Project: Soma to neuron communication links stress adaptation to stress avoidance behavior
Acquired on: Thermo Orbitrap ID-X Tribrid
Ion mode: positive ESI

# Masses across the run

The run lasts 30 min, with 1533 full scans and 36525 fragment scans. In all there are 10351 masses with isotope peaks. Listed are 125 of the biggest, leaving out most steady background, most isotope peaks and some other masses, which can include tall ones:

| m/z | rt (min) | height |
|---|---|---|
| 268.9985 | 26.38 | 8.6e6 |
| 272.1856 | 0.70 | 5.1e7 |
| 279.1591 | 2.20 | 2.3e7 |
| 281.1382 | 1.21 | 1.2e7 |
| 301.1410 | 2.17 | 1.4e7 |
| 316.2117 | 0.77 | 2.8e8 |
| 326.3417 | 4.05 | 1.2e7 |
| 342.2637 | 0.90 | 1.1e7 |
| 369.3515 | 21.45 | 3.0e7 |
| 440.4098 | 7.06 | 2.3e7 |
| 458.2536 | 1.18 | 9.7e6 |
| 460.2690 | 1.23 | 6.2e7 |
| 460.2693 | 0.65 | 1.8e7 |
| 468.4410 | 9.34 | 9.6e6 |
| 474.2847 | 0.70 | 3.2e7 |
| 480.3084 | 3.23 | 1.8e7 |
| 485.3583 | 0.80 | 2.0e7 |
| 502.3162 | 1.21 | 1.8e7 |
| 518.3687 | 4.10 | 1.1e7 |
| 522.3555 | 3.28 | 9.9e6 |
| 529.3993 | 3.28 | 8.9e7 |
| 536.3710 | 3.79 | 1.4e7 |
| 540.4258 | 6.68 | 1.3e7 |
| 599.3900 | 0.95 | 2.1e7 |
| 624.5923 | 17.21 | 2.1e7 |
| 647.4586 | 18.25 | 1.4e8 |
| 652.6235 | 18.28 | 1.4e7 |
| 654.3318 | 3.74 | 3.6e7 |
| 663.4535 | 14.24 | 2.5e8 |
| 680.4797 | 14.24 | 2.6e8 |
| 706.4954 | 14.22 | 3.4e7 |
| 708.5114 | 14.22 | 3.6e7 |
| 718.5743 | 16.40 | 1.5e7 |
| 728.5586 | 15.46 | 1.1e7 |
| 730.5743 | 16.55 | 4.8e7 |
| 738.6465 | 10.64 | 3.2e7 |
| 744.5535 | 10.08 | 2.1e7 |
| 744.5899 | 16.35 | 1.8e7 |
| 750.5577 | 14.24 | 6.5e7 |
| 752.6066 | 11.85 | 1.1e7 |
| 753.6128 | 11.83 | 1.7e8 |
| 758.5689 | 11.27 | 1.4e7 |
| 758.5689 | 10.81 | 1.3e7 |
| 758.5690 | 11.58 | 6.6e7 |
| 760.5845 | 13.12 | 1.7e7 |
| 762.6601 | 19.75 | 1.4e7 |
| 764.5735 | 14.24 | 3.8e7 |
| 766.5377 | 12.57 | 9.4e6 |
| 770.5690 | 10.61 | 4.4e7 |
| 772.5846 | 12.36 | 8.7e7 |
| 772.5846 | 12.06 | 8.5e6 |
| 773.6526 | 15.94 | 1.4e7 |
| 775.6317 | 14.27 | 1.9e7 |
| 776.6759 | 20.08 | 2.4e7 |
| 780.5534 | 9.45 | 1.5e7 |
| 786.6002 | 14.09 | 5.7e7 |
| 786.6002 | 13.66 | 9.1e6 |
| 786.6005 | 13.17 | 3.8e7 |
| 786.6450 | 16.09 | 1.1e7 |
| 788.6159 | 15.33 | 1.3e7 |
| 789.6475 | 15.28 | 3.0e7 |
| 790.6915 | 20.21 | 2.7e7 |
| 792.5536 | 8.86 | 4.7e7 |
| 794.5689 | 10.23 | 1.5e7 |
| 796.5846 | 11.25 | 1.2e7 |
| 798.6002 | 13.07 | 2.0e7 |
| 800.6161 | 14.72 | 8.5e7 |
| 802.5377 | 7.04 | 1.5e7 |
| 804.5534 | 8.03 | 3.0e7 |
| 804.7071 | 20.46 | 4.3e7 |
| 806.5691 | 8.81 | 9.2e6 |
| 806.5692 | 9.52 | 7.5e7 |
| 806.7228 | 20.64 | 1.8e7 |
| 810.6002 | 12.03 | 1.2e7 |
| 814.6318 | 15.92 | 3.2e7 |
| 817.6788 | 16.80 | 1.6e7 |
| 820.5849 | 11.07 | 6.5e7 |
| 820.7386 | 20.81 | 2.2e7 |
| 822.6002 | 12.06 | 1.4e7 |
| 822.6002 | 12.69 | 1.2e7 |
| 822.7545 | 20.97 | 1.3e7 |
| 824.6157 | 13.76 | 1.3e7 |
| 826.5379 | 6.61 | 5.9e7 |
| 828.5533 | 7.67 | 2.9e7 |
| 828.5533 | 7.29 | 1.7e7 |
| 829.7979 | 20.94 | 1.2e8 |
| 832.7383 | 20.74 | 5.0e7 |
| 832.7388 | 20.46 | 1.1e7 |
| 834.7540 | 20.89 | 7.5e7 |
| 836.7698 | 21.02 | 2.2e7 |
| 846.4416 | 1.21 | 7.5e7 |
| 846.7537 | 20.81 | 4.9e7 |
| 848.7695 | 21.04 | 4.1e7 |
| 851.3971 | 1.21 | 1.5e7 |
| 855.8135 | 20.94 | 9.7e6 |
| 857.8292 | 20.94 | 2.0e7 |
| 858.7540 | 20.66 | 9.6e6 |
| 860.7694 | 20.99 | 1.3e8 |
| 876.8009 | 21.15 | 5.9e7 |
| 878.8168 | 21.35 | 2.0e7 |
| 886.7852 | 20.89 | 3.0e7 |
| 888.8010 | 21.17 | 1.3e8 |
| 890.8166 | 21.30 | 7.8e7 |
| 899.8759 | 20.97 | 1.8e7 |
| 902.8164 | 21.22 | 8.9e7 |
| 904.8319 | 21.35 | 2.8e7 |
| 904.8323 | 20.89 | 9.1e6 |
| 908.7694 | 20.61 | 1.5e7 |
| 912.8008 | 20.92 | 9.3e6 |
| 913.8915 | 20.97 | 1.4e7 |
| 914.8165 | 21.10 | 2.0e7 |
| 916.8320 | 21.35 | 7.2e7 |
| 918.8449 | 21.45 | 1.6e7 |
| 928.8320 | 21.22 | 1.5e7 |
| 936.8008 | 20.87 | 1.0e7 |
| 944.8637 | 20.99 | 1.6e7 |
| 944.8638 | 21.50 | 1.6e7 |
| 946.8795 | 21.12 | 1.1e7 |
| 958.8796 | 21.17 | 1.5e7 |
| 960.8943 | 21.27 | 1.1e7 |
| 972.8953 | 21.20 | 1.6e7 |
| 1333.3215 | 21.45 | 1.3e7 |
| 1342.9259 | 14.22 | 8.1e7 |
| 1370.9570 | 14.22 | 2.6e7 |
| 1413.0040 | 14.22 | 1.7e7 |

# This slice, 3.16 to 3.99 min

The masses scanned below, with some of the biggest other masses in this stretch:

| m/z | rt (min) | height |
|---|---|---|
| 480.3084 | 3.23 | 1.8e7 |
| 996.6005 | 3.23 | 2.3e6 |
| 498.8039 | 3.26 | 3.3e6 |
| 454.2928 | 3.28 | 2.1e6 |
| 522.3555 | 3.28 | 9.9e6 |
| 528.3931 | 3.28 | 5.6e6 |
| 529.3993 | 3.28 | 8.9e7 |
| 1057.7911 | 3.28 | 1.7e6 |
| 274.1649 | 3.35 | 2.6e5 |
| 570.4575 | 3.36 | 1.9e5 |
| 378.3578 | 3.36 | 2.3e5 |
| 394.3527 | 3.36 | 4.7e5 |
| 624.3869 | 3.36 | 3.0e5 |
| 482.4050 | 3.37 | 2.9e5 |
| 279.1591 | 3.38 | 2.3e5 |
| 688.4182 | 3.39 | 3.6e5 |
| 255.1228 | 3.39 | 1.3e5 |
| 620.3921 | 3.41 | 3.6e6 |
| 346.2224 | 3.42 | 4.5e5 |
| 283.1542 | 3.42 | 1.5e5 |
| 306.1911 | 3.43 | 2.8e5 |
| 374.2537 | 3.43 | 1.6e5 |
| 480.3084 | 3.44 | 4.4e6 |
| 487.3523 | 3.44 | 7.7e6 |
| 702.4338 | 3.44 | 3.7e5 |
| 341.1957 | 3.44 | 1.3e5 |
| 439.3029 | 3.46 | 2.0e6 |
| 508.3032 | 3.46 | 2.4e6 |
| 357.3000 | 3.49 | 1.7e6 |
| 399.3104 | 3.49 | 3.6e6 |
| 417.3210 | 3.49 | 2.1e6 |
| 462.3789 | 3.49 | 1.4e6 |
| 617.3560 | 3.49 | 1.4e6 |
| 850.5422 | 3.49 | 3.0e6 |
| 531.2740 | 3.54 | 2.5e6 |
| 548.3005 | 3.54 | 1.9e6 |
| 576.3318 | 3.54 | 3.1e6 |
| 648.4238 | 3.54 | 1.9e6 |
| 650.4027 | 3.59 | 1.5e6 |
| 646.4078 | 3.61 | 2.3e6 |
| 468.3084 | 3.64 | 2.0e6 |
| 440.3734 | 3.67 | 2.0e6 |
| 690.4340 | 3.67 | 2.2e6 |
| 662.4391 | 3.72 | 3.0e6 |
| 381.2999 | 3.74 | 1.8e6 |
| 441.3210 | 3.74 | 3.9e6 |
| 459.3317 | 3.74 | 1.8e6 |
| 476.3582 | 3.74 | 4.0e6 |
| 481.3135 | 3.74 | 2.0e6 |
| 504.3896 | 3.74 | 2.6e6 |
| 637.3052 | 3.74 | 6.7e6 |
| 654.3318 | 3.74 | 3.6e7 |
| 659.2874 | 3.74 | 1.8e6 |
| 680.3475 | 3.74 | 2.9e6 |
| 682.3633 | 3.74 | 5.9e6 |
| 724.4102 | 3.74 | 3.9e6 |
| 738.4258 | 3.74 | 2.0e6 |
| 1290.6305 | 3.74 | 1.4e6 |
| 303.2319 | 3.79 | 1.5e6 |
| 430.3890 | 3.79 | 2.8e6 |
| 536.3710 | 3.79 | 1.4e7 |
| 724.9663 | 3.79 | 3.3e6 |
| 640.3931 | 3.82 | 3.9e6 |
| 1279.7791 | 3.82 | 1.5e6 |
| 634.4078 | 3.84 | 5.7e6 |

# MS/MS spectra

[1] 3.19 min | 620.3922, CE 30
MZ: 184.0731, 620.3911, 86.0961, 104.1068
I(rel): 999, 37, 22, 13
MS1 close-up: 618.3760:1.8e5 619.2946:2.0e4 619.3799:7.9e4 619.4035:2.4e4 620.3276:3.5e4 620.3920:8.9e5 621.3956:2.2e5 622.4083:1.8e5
Composition C31H59NO9P+; not identified further.
Peaks:
  184.0731: C5H15NO4P+
  620.3911: C31H59NO9P+ (precursor)

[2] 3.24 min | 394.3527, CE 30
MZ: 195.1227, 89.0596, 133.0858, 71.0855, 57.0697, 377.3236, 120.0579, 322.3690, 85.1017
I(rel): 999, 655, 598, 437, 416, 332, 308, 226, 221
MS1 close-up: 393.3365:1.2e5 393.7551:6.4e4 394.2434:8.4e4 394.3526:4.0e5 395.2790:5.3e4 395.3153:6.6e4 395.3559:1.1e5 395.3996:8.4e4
Ion C21H48NO5+, likely [M+NH4]+ of C21H44O5; structure open.
Peaks:
  57.0697: C4H9+
  71.0855: C5H11+
  85.1017: C6H13+
  195.1227: C8H19O5+ loss of C13H29N

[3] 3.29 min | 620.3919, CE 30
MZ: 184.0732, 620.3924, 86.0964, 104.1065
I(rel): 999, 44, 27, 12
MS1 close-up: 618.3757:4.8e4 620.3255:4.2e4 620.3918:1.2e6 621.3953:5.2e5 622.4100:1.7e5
Composition C31H59NO9P+; not identified further.
Peaks:
  184.0732: C5H15NO4P+
  620.3924: C31H59NO9P+ (precursor)

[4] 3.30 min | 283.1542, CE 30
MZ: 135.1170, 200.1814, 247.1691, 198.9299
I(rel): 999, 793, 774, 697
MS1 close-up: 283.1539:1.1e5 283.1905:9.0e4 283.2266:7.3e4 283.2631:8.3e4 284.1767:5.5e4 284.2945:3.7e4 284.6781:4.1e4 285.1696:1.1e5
Ion formula probably C15H23O5+. A better scan would help confirm this. Much of the strong signal is not assigned to this ion. The spectrum may be mixed.

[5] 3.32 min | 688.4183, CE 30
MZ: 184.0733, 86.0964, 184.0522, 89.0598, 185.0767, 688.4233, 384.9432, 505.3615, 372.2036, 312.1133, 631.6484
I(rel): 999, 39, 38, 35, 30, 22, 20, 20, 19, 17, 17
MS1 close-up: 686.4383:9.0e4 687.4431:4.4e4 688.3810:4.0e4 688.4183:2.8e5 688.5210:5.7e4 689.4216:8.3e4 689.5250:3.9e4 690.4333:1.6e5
Ion C35H63NO10P+, likely [M+H]+ of C35H62NO10P; structure open.
Peaks:
  184.0733: C5H15NO4P+
  688.4233: C35H63NO10P+ (precursor)

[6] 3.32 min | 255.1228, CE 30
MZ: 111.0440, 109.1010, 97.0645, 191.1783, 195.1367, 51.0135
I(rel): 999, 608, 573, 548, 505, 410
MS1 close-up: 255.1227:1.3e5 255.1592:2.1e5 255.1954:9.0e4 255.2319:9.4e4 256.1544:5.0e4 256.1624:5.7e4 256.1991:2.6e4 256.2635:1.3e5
Ion formula probably C13H19O5+. A better scan would help confirm this. The spectrum may be mixed.
Peaks:
  97.0645: C6H9O+ loss of C7H10O4
  109.1010: C8H13+ loss of C5H6O5
  111.0440: C6H7O2+ loss of C7H12O3

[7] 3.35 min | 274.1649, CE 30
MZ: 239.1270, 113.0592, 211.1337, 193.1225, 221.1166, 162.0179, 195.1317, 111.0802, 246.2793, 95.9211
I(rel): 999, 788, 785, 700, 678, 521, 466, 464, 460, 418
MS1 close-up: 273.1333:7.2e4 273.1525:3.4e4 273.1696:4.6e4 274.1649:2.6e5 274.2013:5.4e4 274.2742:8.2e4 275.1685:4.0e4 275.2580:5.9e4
Ion C13H24NO5+, likely [M+NH4]+ of C13H20O5; structure open.
Peaks:
  111.0802: C7H11O+ loss of C6H13NO4
  113.0592: C6H9O2+ loss of C7H15NO3
  193.1225: C12H17O2+
  221.1166: C13H17O3+ loss of 2 H2O + NH3
  239.1270: C13H19O4+ loss of H2O + NH3

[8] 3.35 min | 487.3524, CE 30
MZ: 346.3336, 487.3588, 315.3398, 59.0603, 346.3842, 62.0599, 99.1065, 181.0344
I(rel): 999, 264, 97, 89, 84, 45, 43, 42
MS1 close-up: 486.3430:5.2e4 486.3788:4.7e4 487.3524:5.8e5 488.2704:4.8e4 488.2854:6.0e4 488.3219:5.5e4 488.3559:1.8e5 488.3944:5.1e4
Tentative formulas, best first: C29H47N2O4+ 0.41. Mass differences fit C2H8NO4P to 346.3336. Low-mass fragments fit 59.0603 C2H7N2+.

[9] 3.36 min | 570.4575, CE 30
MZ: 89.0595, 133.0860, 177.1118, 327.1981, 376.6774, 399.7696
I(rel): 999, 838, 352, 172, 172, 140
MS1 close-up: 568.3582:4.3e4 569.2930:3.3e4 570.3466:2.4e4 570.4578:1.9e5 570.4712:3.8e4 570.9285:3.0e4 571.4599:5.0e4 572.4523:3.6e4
Ion C29H64NO9+, likely [M+NH4]+ of C29H60O9; structure open.
Peaks:
  89.0595: C4H9O2+
  133.0860: C6H13O3+
  177.1118: C8H17O4+
Candidates for C29H60O9 [M+NH4]+, with the chance of each:
  0.26 CCCCCCCCCCCC(C)OCCOCCOCCOCCOCCOCCOCCOCCO
  0.14 CCCCCCCCCCCCCOCCOCCOCCOCCOCCOCCOCCOCCO
  0.04 CCCCCCCCCCC(CC)OCCOCCOCCOCCOCCOCCOCCOCCO (in silico)
  0.03 CCCCCCC(CCCCCC)OCCOCCOCCOCCOCCOCCOCCOCCO (in silico)
  0.53 something else

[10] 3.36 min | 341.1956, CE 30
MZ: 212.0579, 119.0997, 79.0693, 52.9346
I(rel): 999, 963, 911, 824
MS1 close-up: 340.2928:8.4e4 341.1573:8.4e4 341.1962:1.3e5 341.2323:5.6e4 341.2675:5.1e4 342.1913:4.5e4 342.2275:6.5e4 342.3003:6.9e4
Ion formula probably C18H29O6+. Another ion of the same compound would help confirm this. Much of the strong signal is not assigned to this ion. The spectrum may be mixed.

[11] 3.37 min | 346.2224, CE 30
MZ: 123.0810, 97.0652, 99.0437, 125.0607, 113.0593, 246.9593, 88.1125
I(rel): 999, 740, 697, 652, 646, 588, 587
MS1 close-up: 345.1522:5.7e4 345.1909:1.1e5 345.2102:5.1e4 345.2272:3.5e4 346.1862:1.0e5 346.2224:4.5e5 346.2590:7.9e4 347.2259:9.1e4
Ion formula probably C17H32NO6+.
Peaks:
  88.1125: C5H14N+
  97.0652: C6H9O+
  99.0437: C5H7O2+
  113.0593: C6H9O2+
  123.0810: C8H11O+

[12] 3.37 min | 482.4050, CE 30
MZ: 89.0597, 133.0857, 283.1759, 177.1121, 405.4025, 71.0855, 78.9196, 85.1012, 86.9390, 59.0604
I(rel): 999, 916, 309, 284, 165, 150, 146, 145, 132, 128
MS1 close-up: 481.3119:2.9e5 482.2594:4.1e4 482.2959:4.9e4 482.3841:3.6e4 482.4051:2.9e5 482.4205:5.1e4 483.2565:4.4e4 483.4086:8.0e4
Ion C25H56NO7+, likely [M+NH4]+ of C25H52O7; structure open.
Peaks:
  71.0855: C5H11+
  85.1012: C6H13+

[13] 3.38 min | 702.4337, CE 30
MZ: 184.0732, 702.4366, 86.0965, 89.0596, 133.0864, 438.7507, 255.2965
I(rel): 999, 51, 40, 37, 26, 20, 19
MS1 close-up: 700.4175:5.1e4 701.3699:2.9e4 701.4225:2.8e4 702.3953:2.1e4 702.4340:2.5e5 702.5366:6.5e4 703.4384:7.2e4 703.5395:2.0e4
A weak lead: PS 30:3, C36H64NO10P, [M+H]+.
Peaks:
  184.0732: C5H15NO4P+
  702.4366: C36H65NO10P+ (precursor)

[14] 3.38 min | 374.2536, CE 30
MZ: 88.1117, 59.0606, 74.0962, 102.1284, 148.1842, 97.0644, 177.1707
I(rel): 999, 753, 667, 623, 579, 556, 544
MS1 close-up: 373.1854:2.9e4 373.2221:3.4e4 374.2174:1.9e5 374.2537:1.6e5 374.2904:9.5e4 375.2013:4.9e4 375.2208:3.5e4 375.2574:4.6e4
Ion formula probably C19H36NO6+. A better scan would help confirm this. The spectrum may be mixed.
Peaks:
  74.0962: C4H12N+
  88.1117: C5H14N+
  97.0644: C6H9O+
  102.1284: C6H16N+

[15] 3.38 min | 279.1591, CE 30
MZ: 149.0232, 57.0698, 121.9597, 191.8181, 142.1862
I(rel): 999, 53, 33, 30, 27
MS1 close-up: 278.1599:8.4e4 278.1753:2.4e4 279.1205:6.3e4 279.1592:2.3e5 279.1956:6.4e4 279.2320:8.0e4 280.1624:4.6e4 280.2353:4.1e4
Ion C16H23O4+, likely [M+H]+ of C16H22O4; structure open. Class: Benzene and substituted derivatives. The spectrum may be mixed.
Peaks:
  57.0698: C4H9+
  149.0232: C8H5O3+ loss of C8H18O

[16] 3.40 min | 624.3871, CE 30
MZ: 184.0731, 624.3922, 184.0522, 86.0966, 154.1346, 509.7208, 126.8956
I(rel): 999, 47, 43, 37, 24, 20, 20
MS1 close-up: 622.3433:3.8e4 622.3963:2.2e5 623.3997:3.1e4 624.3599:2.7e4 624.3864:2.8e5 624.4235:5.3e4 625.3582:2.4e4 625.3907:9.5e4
Composition C30H59NO10P+; not identified further. Class: Glycerophospholipids.
Peaks:
  184.0731: C5H15NO4P+
  624.3922: C30H59NO10P+ (precursor)

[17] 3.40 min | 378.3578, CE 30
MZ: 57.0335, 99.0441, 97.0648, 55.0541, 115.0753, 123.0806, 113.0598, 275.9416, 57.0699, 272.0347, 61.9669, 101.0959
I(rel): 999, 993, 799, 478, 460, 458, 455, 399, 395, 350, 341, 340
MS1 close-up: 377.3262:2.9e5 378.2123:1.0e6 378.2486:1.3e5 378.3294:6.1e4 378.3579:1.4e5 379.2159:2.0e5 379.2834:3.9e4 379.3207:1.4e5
Ion formula probably C21H48NO4+. This spectrum alone may not be enough to confirm it. The spectrum may be mixed.
Peaks:
  55.0541: C4H7+
  57.0335: C3H5O+
  57.0699: C4H9+
  97.0648: C6H9O+
  99.0441: C5H7O2+
  101.0959: C6H13O+
  113.0598: C6H9O2+
  115.0753: C6H11O2+
  123.0806: C8H11O+
Candidates for C21H44O4 [M+NH4]+, with the chance of each:
  0.26 2-[2-(2-pentadecoxyethoxy)ethoxy]ethanol, CCCCCCCCCCCCCCCOCCOCCOCCO
  0.74 something else

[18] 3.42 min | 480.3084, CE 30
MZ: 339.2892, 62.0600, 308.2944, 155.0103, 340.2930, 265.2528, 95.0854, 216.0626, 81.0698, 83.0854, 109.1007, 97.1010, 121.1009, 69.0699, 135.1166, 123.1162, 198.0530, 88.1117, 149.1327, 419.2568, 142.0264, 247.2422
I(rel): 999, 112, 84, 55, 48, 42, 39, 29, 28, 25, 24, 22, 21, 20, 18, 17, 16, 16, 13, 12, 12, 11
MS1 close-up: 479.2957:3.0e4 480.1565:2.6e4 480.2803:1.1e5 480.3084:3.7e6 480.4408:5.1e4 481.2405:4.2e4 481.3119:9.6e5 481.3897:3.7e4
lysophosphatidylethanolamine; LPE 18:1; C23H46NO7P; [M+H]+.
Peaks:
  62.0600: C2H8NO+
  155.0103: C3H8O5P+
  265.2528: C18H33O+
  308.2944: C20H38NO+ loss of C3H9O6P
  339.2892: C21H39O3+ loss of C2H8NO4P

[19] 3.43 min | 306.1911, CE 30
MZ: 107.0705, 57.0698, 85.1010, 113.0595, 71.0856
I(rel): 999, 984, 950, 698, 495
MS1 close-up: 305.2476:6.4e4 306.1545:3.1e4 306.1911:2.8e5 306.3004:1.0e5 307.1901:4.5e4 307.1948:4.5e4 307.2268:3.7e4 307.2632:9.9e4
Ion formula probably C14H28NO6+.
Peaks:
  57.0698: C4H9+
  71.0856: C5H11+
  85.1010: C6H13+
  107.0705: C4H11O3+ loss of C10H17NO3
  113.0595: C6H9O2+ loss of C8H19NO4

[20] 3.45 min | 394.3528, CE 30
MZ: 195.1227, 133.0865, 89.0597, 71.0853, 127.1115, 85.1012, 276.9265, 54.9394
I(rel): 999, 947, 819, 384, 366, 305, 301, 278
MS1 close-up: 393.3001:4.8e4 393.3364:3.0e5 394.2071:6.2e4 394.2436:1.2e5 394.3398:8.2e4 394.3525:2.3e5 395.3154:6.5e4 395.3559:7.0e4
Ion C21H48NO5+, likely [M+NH4]+ of C21H44O5; structure open.
Peaks:
  71.0853: C5H11+
  85.1012: C6H13+
  127.1115: C8H15O+
  195.1227: C8H19O5+ loss of C13H29N
Candidates for C21H44O5 [M+NH4]+, with the chance of each:
  0.13 2-[2-[2-(2-tridecoxyethoxy)ethoxy]ethoxy]ethanol, CCCCCCCCCCCCCOCCOCCOCCOCCO
  0.06 2-[2-[2-(2-tridecan-7-yloxyethoxy)ethoxy]ethoxy]ethanol, CCCCCCC(CCCCCC)OCCOCCOCCOCCO
  0.04 CCCCCCCCCCCC(C)OCCOCCOCCOCCO (in silico)
  0.77 something else

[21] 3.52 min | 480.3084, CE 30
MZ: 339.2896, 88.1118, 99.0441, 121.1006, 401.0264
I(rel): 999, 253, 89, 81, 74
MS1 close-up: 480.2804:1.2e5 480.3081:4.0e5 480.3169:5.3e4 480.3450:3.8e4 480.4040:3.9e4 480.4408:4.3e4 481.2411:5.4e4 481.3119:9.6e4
lysophosphatidylethanolamine; LPE 18:1; C23H46NO7P; [M+H]+.
Peaks:
  88.1118: C5H14N+
  99.0441: C5H7O2+
  121.1006: C9H13+
  339.2896: C21H39O3+ loss of C2H8NO4P

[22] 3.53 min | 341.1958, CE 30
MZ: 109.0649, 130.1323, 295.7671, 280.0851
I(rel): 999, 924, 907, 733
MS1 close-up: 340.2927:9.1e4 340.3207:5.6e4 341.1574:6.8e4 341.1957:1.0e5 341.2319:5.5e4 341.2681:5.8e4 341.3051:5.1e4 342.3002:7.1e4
Ion formula probably C18H29O6+. Another ion of the same compound would help confirm this. The spectrum may be mixed.

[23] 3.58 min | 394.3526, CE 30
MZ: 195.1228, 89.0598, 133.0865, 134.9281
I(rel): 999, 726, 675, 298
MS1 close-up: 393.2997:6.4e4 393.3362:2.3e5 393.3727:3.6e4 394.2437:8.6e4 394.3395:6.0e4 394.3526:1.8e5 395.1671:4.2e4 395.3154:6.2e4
Composition C21H48NO5+; not identified further.
Peaks:
  195.1228: C8H19O5+ loss of C13H29N
Candidates for C21H44O5 [M+NH4]+, with the chance of each:
  0.26 2-[2-[2-(2-tridecoxyethoxy)ethoxy]ethoxy]ethanol, CCCCCCCCCCCCCOCCOCCOCCOCCO
  0.03 2-[2-[2-[2-(11-methyldodecoxy)ethoxy]ethoxy]ethoxy]ethanol, CC(C)CCCCCCCCCCOCCOCCOCCOCCO
  0.71 something else

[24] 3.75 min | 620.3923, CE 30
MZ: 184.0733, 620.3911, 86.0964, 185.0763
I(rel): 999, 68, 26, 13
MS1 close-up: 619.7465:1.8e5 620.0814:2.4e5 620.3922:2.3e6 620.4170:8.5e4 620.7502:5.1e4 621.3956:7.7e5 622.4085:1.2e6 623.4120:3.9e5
Composition C31H59NO9P+; not identified further. Class: Glycerophospholipids.
Peaks:
  184.0733: C5H15NO4P+
  620.3911: C31H59NO9P+ (precursor)

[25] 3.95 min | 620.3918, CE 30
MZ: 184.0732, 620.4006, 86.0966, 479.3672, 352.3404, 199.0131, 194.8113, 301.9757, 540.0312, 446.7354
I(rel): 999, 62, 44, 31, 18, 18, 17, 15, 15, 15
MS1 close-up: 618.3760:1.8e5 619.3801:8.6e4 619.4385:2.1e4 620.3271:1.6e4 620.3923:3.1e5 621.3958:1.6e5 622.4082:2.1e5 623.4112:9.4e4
Composition C31H59NO9P+; not identified further.
Peaks:
  86.0966: C5H12N+
  184.0732: C5H15NO4P+

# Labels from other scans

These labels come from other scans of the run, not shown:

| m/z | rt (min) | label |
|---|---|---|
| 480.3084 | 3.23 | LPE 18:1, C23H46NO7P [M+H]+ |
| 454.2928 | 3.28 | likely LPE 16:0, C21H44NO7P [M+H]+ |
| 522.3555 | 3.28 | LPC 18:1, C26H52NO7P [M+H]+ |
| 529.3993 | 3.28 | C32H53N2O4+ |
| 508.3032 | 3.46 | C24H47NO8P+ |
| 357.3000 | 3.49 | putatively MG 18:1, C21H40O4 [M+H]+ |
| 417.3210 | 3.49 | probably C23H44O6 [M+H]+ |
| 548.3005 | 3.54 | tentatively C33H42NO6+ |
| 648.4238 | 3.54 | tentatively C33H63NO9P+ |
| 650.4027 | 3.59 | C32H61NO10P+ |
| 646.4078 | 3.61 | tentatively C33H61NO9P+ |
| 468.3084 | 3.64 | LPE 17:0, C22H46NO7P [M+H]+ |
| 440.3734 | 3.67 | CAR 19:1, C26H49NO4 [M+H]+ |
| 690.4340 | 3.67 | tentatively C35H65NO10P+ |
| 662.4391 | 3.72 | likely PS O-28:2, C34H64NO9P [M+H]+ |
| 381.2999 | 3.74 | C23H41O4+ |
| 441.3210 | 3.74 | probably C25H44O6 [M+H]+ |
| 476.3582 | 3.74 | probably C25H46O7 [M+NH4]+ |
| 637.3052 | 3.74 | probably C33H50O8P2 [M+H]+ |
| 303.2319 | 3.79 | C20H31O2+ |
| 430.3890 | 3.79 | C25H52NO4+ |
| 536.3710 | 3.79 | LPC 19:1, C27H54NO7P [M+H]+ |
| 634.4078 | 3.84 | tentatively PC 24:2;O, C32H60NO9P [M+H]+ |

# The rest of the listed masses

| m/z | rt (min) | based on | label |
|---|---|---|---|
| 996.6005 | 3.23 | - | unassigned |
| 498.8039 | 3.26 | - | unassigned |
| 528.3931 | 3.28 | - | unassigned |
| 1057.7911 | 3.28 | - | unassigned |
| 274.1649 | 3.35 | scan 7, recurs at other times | probably C13H20O5 [M+NH4]+ (perhaps background, or a peak's tail) |
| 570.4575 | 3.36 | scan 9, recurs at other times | probably C29H60O9 [M+NH4]+ (perhaps background, or a peak's tail) |
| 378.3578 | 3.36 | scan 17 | tentatively C21H48NO4+ (the spectrum may be mixed) |
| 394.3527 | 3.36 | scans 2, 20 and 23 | probably C21H44O5 [M+NH4]+ |
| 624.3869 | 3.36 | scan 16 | C30H59NO10P+ |
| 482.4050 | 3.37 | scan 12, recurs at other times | probably C25H52O7 [M+NH4]+ (perhaps background, or a peak's tail) |
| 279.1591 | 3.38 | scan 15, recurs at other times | probably C16H22O4 [M+H]+ (the spectrum may be mixed) (perhaps background, or a peak's tail) |
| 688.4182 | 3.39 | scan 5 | probably C35H62NO10P [M+H]+ |
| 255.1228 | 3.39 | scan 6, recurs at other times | tentatively C13H19O5+ (the spectrum may be mixed) (perhaps background, or a peak's tail) |
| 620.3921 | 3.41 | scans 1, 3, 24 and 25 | C31H59NO9P+ |
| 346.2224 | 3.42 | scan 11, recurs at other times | tentatively C17H32NO6+ (perhaps background, or a peak's tail) |
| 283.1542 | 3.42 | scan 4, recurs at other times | tentatively C15H23O5+ (the spectrum may be mixed) (perhaps background, or a peak's tail) |
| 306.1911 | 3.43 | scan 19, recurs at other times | tentatively C14H28NO6+ (perhaps background, or a peak's tail) |
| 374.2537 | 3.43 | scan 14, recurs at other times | tentatively C19H36NO6+ (the spectrum may be mixed) (perhaps background, or a peak's tail) |
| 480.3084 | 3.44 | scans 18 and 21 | LPE 18:1, C23H46NO7P [M+H]+ |
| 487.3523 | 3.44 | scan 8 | unassigned |
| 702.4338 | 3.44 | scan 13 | tentatively PS 30:3, C36H64NO10P [M+H]+ |
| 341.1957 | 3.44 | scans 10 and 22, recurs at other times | tentatively C18H29O6+ (the spectrum may be mixed) (perhaps background, or a peak's tail) |
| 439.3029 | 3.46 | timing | probably [M+Na]+ of the molecule that gives 417.3210 (C23H44O6) |
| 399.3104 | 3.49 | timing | probably [M+H-H2O]+ of the molecule that gives 417.3210 (C23H44O6) |
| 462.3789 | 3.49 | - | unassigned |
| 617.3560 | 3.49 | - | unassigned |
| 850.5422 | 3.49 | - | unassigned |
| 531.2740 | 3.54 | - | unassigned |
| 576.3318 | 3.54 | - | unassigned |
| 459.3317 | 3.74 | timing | probably [M+H]+ of the molecule that gives 476.3582 (C25H46O7) |
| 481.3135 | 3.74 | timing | probably [M+Na]+ of the molecule that gives 476.3582 (C25H46O7) |
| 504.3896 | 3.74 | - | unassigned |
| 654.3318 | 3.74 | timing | probably [M+NH4]+ of the molecule that gives 637.3052 (C33H50O8P2) |
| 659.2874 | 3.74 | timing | probably [M+Na]+ of the molecule that gives 637.3052 (C33H50O8P2) |
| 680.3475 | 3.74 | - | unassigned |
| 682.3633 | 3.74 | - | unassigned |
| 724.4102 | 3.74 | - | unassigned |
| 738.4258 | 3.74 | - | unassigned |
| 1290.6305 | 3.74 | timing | probably [2M+NH4]+ of the molecule that gives 637.3052 (C33H50O8P2) |
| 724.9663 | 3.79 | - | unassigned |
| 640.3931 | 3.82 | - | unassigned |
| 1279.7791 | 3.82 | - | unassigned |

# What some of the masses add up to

- At 3.49 min, 3 masses probably come from one molecule, C23H44O6: 417.3210 [M+H]+, 439.3029 [M+Na]+ and 399.3104 [M+H-H2O]+.
- At 3.74 min, 4 masses probably come from one molecule, C33H50O8P2: 637.3052 [M+H]+, 659.2874 [M+Na]+, 654.3318 [M+NH4]+ and 1290.6305 [2M+NH4]+.
- At 3.74 min, 3 masses probably come from one molecule, C25H46O7: 476.3582 [M+NH4]+, 459.3317 [M+H]+ and 481.3135 [M+Na]+.